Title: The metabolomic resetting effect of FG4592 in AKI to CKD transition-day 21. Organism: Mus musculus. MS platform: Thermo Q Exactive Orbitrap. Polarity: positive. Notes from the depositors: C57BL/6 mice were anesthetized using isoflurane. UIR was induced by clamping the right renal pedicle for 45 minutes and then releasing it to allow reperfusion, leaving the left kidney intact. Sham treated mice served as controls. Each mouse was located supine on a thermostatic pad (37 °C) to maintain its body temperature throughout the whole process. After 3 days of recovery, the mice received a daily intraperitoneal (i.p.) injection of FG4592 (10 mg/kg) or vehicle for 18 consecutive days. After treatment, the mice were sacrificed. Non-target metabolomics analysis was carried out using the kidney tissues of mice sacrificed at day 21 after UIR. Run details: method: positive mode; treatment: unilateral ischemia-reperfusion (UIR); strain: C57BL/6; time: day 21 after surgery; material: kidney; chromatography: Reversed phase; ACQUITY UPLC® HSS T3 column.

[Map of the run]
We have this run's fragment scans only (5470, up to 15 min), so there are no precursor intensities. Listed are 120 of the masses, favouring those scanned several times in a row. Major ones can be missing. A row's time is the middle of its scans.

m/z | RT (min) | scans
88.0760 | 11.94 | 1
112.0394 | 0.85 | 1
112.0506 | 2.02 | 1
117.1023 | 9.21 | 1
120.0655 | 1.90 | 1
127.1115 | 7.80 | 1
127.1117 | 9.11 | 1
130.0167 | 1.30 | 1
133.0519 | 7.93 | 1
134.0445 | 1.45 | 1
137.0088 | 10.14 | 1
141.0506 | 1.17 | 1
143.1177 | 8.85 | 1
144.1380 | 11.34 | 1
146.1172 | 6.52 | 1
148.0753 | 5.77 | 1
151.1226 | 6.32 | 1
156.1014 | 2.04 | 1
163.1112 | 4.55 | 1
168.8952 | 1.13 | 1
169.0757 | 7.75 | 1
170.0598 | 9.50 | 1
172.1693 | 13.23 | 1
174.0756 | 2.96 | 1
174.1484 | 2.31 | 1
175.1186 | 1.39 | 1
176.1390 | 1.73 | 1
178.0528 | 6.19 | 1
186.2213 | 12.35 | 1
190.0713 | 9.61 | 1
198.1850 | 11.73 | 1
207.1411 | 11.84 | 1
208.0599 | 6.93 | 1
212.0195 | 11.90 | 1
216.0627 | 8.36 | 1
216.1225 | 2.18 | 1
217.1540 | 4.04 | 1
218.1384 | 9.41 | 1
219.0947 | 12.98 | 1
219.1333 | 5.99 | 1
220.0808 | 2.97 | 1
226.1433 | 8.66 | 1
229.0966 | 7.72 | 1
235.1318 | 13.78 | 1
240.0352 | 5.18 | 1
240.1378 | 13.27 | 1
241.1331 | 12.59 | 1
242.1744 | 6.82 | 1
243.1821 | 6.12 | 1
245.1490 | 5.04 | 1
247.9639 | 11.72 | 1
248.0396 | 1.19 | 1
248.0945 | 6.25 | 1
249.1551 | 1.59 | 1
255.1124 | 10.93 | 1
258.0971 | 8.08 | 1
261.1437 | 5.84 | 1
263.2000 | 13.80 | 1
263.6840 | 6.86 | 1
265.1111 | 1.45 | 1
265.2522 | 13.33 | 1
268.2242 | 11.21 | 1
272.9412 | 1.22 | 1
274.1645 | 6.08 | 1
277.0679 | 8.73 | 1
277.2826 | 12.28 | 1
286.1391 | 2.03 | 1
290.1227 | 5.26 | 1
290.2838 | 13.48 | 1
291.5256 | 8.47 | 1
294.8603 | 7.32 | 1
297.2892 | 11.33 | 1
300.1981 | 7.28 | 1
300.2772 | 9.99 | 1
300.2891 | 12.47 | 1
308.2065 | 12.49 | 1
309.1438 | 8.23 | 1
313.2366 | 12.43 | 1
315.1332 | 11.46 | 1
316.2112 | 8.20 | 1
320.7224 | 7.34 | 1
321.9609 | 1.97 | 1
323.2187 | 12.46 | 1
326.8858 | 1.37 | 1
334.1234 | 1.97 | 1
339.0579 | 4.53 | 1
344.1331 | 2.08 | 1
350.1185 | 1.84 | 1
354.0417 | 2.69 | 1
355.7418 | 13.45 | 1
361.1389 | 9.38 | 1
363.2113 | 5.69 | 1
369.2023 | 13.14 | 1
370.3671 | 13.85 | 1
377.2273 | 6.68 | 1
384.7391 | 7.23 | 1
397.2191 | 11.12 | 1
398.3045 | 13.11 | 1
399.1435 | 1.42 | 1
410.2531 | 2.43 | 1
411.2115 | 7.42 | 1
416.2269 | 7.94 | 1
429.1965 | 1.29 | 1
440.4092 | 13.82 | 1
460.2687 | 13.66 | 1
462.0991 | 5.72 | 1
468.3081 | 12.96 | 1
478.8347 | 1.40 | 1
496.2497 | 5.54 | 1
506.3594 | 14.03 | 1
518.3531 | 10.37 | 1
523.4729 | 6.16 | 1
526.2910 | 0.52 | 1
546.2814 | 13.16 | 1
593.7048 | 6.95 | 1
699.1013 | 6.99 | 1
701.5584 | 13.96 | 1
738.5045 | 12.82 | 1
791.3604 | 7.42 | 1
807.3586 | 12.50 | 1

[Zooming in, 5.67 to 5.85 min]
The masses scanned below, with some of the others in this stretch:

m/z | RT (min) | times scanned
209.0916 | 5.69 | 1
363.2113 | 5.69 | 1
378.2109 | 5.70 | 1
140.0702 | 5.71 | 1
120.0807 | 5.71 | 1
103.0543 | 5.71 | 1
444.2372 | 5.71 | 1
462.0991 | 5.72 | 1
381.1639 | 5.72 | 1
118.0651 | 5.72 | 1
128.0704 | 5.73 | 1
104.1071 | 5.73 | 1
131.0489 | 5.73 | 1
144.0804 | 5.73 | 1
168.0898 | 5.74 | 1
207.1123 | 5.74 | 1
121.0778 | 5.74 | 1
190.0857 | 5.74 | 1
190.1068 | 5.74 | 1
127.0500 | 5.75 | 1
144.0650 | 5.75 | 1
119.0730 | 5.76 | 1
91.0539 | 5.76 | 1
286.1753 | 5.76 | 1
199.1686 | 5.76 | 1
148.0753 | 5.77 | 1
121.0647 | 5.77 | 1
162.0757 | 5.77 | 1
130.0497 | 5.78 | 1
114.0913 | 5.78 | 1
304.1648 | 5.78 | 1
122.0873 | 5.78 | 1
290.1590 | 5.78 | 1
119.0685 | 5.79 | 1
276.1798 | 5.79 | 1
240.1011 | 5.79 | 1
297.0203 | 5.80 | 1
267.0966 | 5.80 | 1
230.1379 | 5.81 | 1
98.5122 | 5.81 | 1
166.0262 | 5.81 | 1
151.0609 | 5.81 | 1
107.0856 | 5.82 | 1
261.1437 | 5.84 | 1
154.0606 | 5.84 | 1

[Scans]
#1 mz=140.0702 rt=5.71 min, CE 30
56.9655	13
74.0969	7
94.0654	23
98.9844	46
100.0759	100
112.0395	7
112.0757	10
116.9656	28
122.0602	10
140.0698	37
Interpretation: Composition C7H10NO2+; not identified further. (p = 0.94).
Peak formulas, by exact mass: 94.0654 C6H8N+ (loss of CH2O2) | 112.0395 C5H6NO2+ (loss of C2H4) | 112.0757 C6H10NO+ (loss of CO) | 122.0602 C7H8NO+ (loss of H2O) | 140.0698 precursor

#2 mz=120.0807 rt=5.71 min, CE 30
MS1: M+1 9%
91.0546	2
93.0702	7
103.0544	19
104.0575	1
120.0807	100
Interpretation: Composition C8H10N+; not identified further. (p = 1.00).
Peak formulas, by exact mass: 91.0546 C7H7+ (loss of CH3N) | 93.0702 C7H9+ (loss of HCN) | 103.0544 C8H7+ (loss of NH3) | 120.0807 precursor

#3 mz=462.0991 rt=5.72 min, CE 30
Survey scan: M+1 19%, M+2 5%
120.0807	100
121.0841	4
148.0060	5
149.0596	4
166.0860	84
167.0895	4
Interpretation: Candidate ion formulas, none certain: C17H24N3O8S2+ 0.75. The first would be C17H23N3O8S2 as [M+H]+. Assuming C17H24N3O8S2+: fragments: 166.0860 C9H12NO2+, 149.0596 C9H9O2+, 148.0060 C4H6NO3S+, 120.0807 C8H10N+.

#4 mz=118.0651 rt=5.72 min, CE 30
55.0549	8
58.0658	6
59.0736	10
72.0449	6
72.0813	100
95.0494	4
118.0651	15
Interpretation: Composition C8H8N+; not identified further. The spectrum may be mixed.

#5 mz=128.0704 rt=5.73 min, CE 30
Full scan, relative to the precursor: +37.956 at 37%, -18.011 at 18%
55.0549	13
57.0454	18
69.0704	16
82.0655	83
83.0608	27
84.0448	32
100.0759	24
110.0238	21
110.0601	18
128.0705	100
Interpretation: Best ion formula, uncertain: C6H10NO2+. (p = 0.81).
Peak formulas, by exact mass: 55.0549 C4H7+ (loss of C2H3NO2) | 69.0704 C5H9+ (loss of CHNO2) | 82.0655 C5H8N+ (loss of CH2O2) | 84.0448 C4H6NO+ (loss of C2H4O) | 100.0759 C5H10NO+ (loss of CO) | 110.0601 C6H8NO+ (loss of H2O) | 128.0705 precursor

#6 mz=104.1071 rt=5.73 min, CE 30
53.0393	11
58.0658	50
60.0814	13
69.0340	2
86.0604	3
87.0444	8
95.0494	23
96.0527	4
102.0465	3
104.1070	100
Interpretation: Tentatively Choline, C[N+](C)(C)CCO or a related isomer (C5H14NO, [M]+). (p = 0.64) The spectrum may be mixed.
Peak formulas, by exact mass: 53.0393 C4H5+ | 58.0658 C3H8N+ (loss of C2H6O) | 60.0814 C3H10N+ (loss of C2H4O) | 104.1070 precursor
Structure candidates for C5H14NO [M]+, most likely first: Choline, C[N+](C)(C)CCO (0.28) | other (0.72)

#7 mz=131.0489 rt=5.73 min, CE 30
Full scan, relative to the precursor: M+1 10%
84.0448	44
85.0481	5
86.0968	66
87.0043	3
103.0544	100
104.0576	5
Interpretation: Precursor loses CO to 103.0544. Low-mass fragments fit 103.0544 C8H7+.

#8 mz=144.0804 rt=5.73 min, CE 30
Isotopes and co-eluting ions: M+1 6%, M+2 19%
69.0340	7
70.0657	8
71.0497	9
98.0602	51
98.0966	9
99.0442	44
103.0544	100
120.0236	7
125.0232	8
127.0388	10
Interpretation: Best ion formula, uncertain: C10H10N+. May be an in-source fragment. (p = 0.77).
Peak formulas, by exact mass: 103.0544 C8H7+ (loss of C2H3N)

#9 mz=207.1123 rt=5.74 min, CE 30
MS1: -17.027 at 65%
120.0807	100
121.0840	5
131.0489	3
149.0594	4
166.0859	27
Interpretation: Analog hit: Glycyl-L-phenylalanine | NCC(=O)NC(Cc1ccccc1)C(=O)O | [M+H]+ | delta -15.9949 | -O. (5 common, 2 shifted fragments) Formula C11H14N2O2, [M+H]+. Reads as one oxygen fewer (a deoxy form). The formula is firmer than the structure.
Peak formulas, by exact mass: 120.0807 C8H10N+ (loss of C3H5NO2) | 131.0489 C9H7O+ (loss of C2H8N2O) | 149.0594 C9H9O2+ (loss of C2H6N2) | 166.0859 C9H12NO2+ (loss of C2H3N)

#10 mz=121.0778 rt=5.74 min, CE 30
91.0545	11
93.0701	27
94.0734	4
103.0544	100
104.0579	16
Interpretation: Low-mass fragments fit 93.0701 C7H9+, 91.0545 C7H7+. The spectrum may be mixed.

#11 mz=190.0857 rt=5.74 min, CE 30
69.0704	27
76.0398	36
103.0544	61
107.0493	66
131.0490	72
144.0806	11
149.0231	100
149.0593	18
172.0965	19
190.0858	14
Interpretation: Composition C11H12NO2+; not identified further. (p = 0.96) The spectrum may be mixed.
Peak formulas, by exact mass: 69.0704 C5H9+ | 76.0398 C2H6NO2+ | 103.0544 C8H7+ (loss of C3H5NO2) | 107.0493 C7H7O+ (loss of C4H5NO) | 131.0490 C9H7O+ (loss of C2H5NO) | 144.0806 C10H10N+ (loss of CH2O2) | 149.0593 C9H9O2+ (loss of C2H3N) | 190.0858 precursor

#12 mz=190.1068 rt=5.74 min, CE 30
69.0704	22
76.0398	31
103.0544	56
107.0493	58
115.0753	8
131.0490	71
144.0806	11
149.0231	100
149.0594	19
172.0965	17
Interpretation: Composition C8H16NO4+; not identified further. Much of the strong signal is not assigned to this ion. The spectrum may be mixed.

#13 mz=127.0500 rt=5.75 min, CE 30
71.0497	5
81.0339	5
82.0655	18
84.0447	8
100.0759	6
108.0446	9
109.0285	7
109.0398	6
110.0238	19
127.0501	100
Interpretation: Ion C5H7N2O2+, likely [M+H]+ of C5H6N2O2; structure open.

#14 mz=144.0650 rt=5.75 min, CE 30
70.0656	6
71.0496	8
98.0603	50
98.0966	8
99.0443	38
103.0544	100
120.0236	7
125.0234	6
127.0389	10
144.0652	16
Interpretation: Composition C6H10NO3+; not identified further. May be an in-source fragment. The spectrum may be mixed.

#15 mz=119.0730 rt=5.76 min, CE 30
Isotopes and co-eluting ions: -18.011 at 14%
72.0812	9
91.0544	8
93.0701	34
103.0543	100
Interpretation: Low-mass fragments fit 103.0543 C8H7+, 91.0544 C7H7+.

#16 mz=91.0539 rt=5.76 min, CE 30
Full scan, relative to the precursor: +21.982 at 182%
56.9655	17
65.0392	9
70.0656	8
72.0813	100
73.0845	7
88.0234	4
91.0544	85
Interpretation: Composition C7H7+; not identified further. May be an in-source fragment.

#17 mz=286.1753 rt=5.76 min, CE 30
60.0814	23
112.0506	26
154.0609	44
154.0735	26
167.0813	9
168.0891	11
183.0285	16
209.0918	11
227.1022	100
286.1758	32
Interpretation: Best ion formula, uncertain: C13H24N3O4+. The call may need more than this one scan. (p = 0.78).
Peak formulas, by exact mass: 60.0814 C3H10N+ | 112.0506 C4H6N3O+ | 154.0609 C6H8N3O2+ | 154.0735 C7H10N2O2+• | 167.0813 C8H11N2O2+ | 168.0891 C8H12N2O2+• | 209.0918 C10H13N2O3+ | 227.1022 C10H15N2O4+ (loss of C3H9N) | 286.1758 precursor
Structure candidates for C13H23N3O4 [M+H]+, most likely first: Ala-Val-Pro, CC(N)C(=O)NC(C(=O)N1CCCC1C(=O)O)C(C)C (0.37) | Val-Ala-Pro, CC(NC(=O)C(N)C(C)C)C(=O)N1CCCC1C(=O)O (0.03) | CC(C)CC(N)C(=O)NCC(=O)N1CCCC1C(=O)O (0.03) | other (0.57)

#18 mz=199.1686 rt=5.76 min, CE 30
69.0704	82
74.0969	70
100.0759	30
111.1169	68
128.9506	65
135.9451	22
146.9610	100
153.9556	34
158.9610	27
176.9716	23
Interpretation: Composition C12H23O2+; not identified further. Much of the strong signal is not assigned to this ion.

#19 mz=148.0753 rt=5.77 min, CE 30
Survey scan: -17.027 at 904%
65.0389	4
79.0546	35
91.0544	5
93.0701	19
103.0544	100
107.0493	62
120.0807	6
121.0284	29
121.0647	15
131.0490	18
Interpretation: Composition C9H10NO+; not identified further. (p = 1.00).
Peak formulas, by exact mass: 65.0389 C5H5+ (loss of C4H5NO) | 79.0546 C6H7+ (loss of C3H3NO) | 91.0544 C7H7+ (loss of C2H3NO) | 93.0701 C7H9+ (loss of C2HNO) | 103.0544 C8H7+ (loss of CH3NO) | 107.0493 C7H7O+ (loss of C2H3N) | 120.0807 C8H10N+ (loss of CO) | 121.0647 C8H9O+ (loss of HCN) | 131.0490 C9H7O+ (loss of NH3)

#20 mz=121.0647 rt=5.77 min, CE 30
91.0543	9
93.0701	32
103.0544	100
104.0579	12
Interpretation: Composition C8H9O+; not identified further. (p = 1.00).
Peak formulas, by exact mass: 91.0543 C7H7+ (loss of CH2O) | 93.0701 C7H9+ (loss of CO) | 103.0544 C8H7+ (loss of H2O)

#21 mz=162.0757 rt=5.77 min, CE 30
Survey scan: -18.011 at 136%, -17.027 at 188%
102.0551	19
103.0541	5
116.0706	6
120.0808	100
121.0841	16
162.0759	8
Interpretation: Ion C6H12NO4+, likely [M+H]+ of C6H11NO4; structure open. Much of the strong signal is not assigned to this ion.

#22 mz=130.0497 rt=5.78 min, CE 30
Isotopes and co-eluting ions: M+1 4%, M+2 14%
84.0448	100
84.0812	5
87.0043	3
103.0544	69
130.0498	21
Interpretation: [M+H]+ of C5H7NO3; best candidate, uncertain: Pyroglutamic acid, O=C1CCC(C(=O)O)N1. (p = 0.68).
Peak formulas, by exact mass: 84.0448 C4H6NO+ (loss of CH2O2) | 130.0498 precursor
Structure candidates, most likely first: Pyroglutamic acid, O=C1CCC(C(=O)O)N1 as [M+H]+ (0.68) | glutamic acid, NC(CCC(=O)O)C(=O)O as [M+H-H2O]+ (0.09) | other (0.23)

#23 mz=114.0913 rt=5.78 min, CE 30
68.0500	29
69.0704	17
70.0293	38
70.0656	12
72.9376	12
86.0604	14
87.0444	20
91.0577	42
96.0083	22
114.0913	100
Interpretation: Ion C6H12NO+, likely [M+H]+ of C6H11NO; structure open. (p = 0.77) The spectrum may be mixed.
Peak formulas, by exact mass: 68.0500 C4H6N+ (loss of C2H6O) | 69.0704 C5H9+ (loss of CH3NO) | 70.0293 C3H4NO+ (loss of C3H8) | 70.0656 C4H8N+ (loss of C2H4O) | 86.0604 C4H8NO+ (loss of C2H4) | 114.0913 precursor
Structure candidates for C6H11NO [M+H]+, most likely first: Caprolactam, OC1=NCCCCC1 (0.36) | 2-hydroxyhexanenitrile, CCCCC(O)C#N (0.04) | other (0.60)

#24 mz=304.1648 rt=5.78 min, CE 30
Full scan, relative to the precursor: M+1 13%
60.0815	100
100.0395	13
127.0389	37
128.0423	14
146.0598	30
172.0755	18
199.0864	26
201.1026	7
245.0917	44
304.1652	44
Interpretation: Best ion formula, uncertain: C16H22N3O3+. (p = 0.63).
Peak formulas, by exact mass: 60.0815 C3H10N+ | 100.0395 C4H6NO2+ | 127.0389 C6H7O3+ | 146.0598 C9H8NO+ | 172.0755 C11H10NO+ | 199.0864 C12H11N2O+ | 201.1026 C12H13N2O+ | 245.0917 C13H13N2O3+ (loss of C3H9N) | 304.1652 precursor

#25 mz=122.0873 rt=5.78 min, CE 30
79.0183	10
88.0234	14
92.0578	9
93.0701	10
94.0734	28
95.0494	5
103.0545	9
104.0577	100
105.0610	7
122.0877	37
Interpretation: Composition C8H10N+; not identified further. The selected precursor is its M+2 isotope peak.

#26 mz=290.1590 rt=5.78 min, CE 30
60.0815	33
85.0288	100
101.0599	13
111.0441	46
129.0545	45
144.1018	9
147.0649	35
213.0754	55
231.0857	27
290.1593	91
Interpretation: C13H23NO6, seen as [M+H]+: CAR 6:1;O2.
Peak formulas, by exact mass: 60.0815 C3H10N+ | 85.0288 C4H5O2+ | 111.0441 C6H7O2+ | 129.0545 C6H9O3+ | 144.1018 C7H14NO2+ | 213.0754 C10H13O5+ | 231.0857 C10H15O6+ (loss of C3H9N) | 290.1593 precursor

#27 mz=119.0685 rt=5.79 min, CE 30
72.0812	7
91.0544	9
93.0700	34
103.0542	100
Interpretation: Best ion formula, uncertain: C8H8N+. The selected precursor is its M+1 isotope peak. The spectrum may be mixed.

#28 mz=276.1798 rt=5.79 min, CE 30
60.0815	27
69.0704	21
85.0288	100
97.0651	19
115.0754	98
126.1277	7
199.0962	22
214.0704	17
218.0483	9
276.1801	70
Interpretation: [M+H]+ of CAR 6:0;O, C13H25NO5 (rule-based lipid annotation). The places of the oxygens and of any double bond are not determined.
Peak formulas, by exact mass: 60.0815 C3H10N+ | 69.0704 C5H9+ | 85.0288 C4H5O2+ | 97.0651 C6H9O+ | 115.0754 C6H11O2+ | 126.1277 C8H16N+ | 199.0962 C10H15O4+ | 276.1801 precursor

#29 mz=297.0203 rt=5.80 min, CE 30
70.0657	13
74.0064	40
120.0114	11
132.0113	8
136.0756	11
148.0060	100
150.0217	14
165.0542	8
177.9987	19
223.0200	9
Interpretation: [M+H]+ of C8H12N2O6S2; best candidate, uncertain: O=CNC(CSSCC(NC=O)C(=O)O)C(=O)O. (p = 0.50). Class: Carboxylic acids and derivatives.
Peak formulas, by exact mass: 70.0657 C4H8N+ | 74.0064 C2H4NS+ | 120.0114 C3H6NO2S+ | 132.0113 C4H6NO2S+ | 136.0756 C8H10NO+ | 148.0060 C4H6NO3S+ | 150.0217 C4H8NO3S+ | 177.9987 C5H8NO2S2+ | 223.0200 C6H11N2O3S2+ (loss of C2H2O3)
Structure candidates for C8H12N2O6S2 [M+H]+, most likely first: O=CNC(CSSCC(NC=O)C(=O)O)C(=O)O (0.50) | other (0.50)

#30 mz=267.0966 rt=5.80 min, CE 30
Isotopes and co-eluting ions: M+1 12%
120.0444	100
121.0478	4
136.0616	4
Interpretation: [M+H]+ of C12H14N2O5, probably Aminobenzoyl-glutamate, Nc1ccc(C(=O)NC(CCC(=O)O)C(=O)O)cc1. (p = 0.80).
Peak formulas, by exact mass: 120.0444 C7H6NO+ from *C(=O)c1ccc(N)cc1
Structure candidates for C12H14N2O5 [M+H]+, most likely first: Aminobenzoyl-glutamate, Nc1ccc(C(=O)NC(CCC(=O)O)C(=O)O)cc1 (0.80) | other (0.20)

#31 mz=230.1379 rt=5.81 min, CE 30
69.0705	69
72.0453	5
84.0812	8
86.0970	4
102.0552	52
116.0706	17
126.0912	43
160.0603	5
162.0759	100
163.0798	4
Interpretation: Composition C11H20NO4+; not identified further. (p = 0.99).
Peak formulas, by exact mass: 69.0705 C5H9+ | 72.0453 C3H6NO+ | 84.0812 C5H10N+ | 86.0970 C5H12N+ | 102.0552 C4H8NO2+ | 116.0706 C5H10NO2+ | 126.0912 C7H12NO+ | 160.0603 C6H10NO4+ (loss of C5H10) | 162.0759 C6H12NO4+ (loss of C5H8)

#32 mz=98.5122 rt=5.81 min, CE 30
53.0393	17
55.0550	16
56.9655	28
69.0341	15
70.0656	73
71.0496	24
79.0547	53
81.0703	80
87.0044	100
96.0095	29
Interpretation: No confident match or formula.

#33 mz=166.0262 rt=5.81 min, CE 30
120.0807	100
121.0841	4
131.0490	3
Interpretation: Best ion formula, uncertain: C6H9KNO2+. Another ion of the same compound would help confirm this. Much of the strong signal is not assigned to this ion. The spectrum may be mixed.

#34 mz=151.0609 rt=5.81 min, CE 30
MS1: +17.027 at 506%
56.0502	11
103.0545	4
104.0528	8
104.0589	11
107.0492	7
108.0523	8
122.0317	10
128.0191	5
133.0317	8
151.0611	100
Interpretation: Best ion formula, uncertain: C6H7N4O+. The call may need more than this one scan.

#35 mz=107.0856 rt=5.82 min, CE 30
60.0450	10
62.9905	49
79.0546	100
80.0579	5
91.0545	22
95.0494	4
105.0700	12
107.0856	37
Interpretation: Composition C8H11+; not identified further. (p = 0.94).
Peak formulas, by exact mass: 79.0546 C6H7+ (loss of C2H4) | 91.0545 C7H7+ (loss of CH4) | 107.0856 precursor

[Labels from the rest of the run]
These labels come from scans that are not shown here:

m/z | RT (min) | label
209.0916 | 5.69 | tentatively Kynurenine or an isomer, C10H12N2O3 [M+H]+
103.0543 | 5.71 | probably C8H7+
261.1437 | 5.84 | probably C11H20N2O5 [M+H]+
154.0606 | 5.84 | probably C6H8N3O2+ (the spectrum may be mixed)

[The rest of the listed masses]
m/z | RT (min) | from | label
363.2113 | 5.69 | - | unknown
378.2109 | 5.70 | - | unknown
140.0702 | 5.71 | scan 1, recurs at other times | C7H10NO2+ (perhaps background, or a peak's tail)
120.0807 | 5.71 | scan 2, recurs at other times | C8H10N+ (perhaps background, or a peak's tail)
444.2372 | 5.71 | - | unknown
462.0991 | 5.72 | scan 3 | unknown
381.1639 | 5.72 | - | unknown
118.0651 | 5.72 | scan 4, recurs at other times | probably C8H8N+ (the spectrum may be mixed) (perhaps background, or a peak's tail)
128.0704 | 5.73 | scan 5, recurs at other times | tentatively C6H10NO2+ (perhaps background, or a peak's tail)
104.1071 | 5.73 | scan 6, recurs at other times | tentatively Choline or an isomer, C5H14NO [M]+ (the spectrum may be mixed) (perhaps background, or a peak's tail)
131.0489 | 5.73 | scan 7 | unknown
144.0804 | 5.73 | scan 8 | tentatively C10H10N+
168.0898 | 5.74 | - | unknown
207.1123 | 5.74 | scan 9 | probably C11H14N2O2 [M+H]+
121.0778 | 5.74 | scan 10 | unknown
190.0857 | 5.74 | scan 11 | C11H12NO2+ (the spectrum may be mixed)
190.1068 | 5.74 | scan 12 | probably C8H16NO4+ (the spectrum may be mixed)
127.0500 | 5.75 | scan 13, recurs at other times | probably C5H6N2O2 [M+H]+ (perhaps background, or a peak's tail)
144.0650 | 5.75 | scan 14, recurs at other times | probably C6H10NO3+ (the spectrum may be mixed) (perhaps background, or a peak's tail)
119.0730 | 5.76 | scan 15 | unknown
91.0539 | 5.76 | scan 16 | probably C7H7+
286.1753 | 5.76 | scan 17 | tentatively C13H24N3O4+
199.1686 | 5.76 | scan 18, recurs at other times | probably C12H23O2+ (the spectrum may be mixed) (perhaps background, or a peak's tail)
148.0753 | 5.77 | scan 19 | C9H10NO+
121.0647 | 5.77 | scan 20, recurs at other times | C8H9O+ (perhaps background, or a peak's tail)
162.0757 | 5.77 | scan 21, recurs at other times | probably C6H11NO4 [M+H]+ (the spectrum may be mixed) (perhaps background, or a peak's tail)
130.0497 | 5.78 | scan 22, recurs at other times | tentatively Pyroglutamic acid, C5H7NO3 [M+H]+ (perhaps background, or a peak's tail)
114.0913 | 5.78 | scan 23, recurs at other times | probably C6H11NO [M+H]+ (the spectrum may be mixed) (perhaps background, or a peak's tail)
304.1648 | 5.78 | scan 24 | tentatively C16H22N3O3+
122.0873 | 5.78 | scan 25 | perhaps an isotope peak of C8H10N+
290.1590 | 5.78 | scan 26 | putatively CAR 6:1;O2, C13H23NO6 [M+H]+
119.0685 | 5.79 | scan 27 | perhaps an isotope peak of C8H8N+
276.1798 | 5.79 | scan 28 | CAR 6:0;O, C13H25NO5 [M+H]+
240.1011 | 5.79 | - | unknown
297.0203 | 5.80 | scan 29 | tentatively O=CNC(CSSCC(NC=O)C(=O)O)C(=O)O, C8H12N2O6S2 [M+H]+
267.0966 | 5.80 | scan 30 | likely Aminobenzoyl-glutamate, C12H14N2O5 [M+H]+
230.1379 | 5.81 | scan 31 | C11H20NO4+
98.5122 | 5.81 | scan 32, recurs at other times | unknown (perhaps background, or a peak's tail)
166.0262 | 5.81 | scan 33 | tentatively C6H9KNO2+ (the spectrum may be mixed)
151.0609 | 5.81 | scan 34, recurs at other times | tentatively C6H7N4O+ (perhaps background, or a peak's tail)
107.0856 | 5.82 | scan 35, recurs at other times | C8H11+ (perhaps background, or a peak's tail)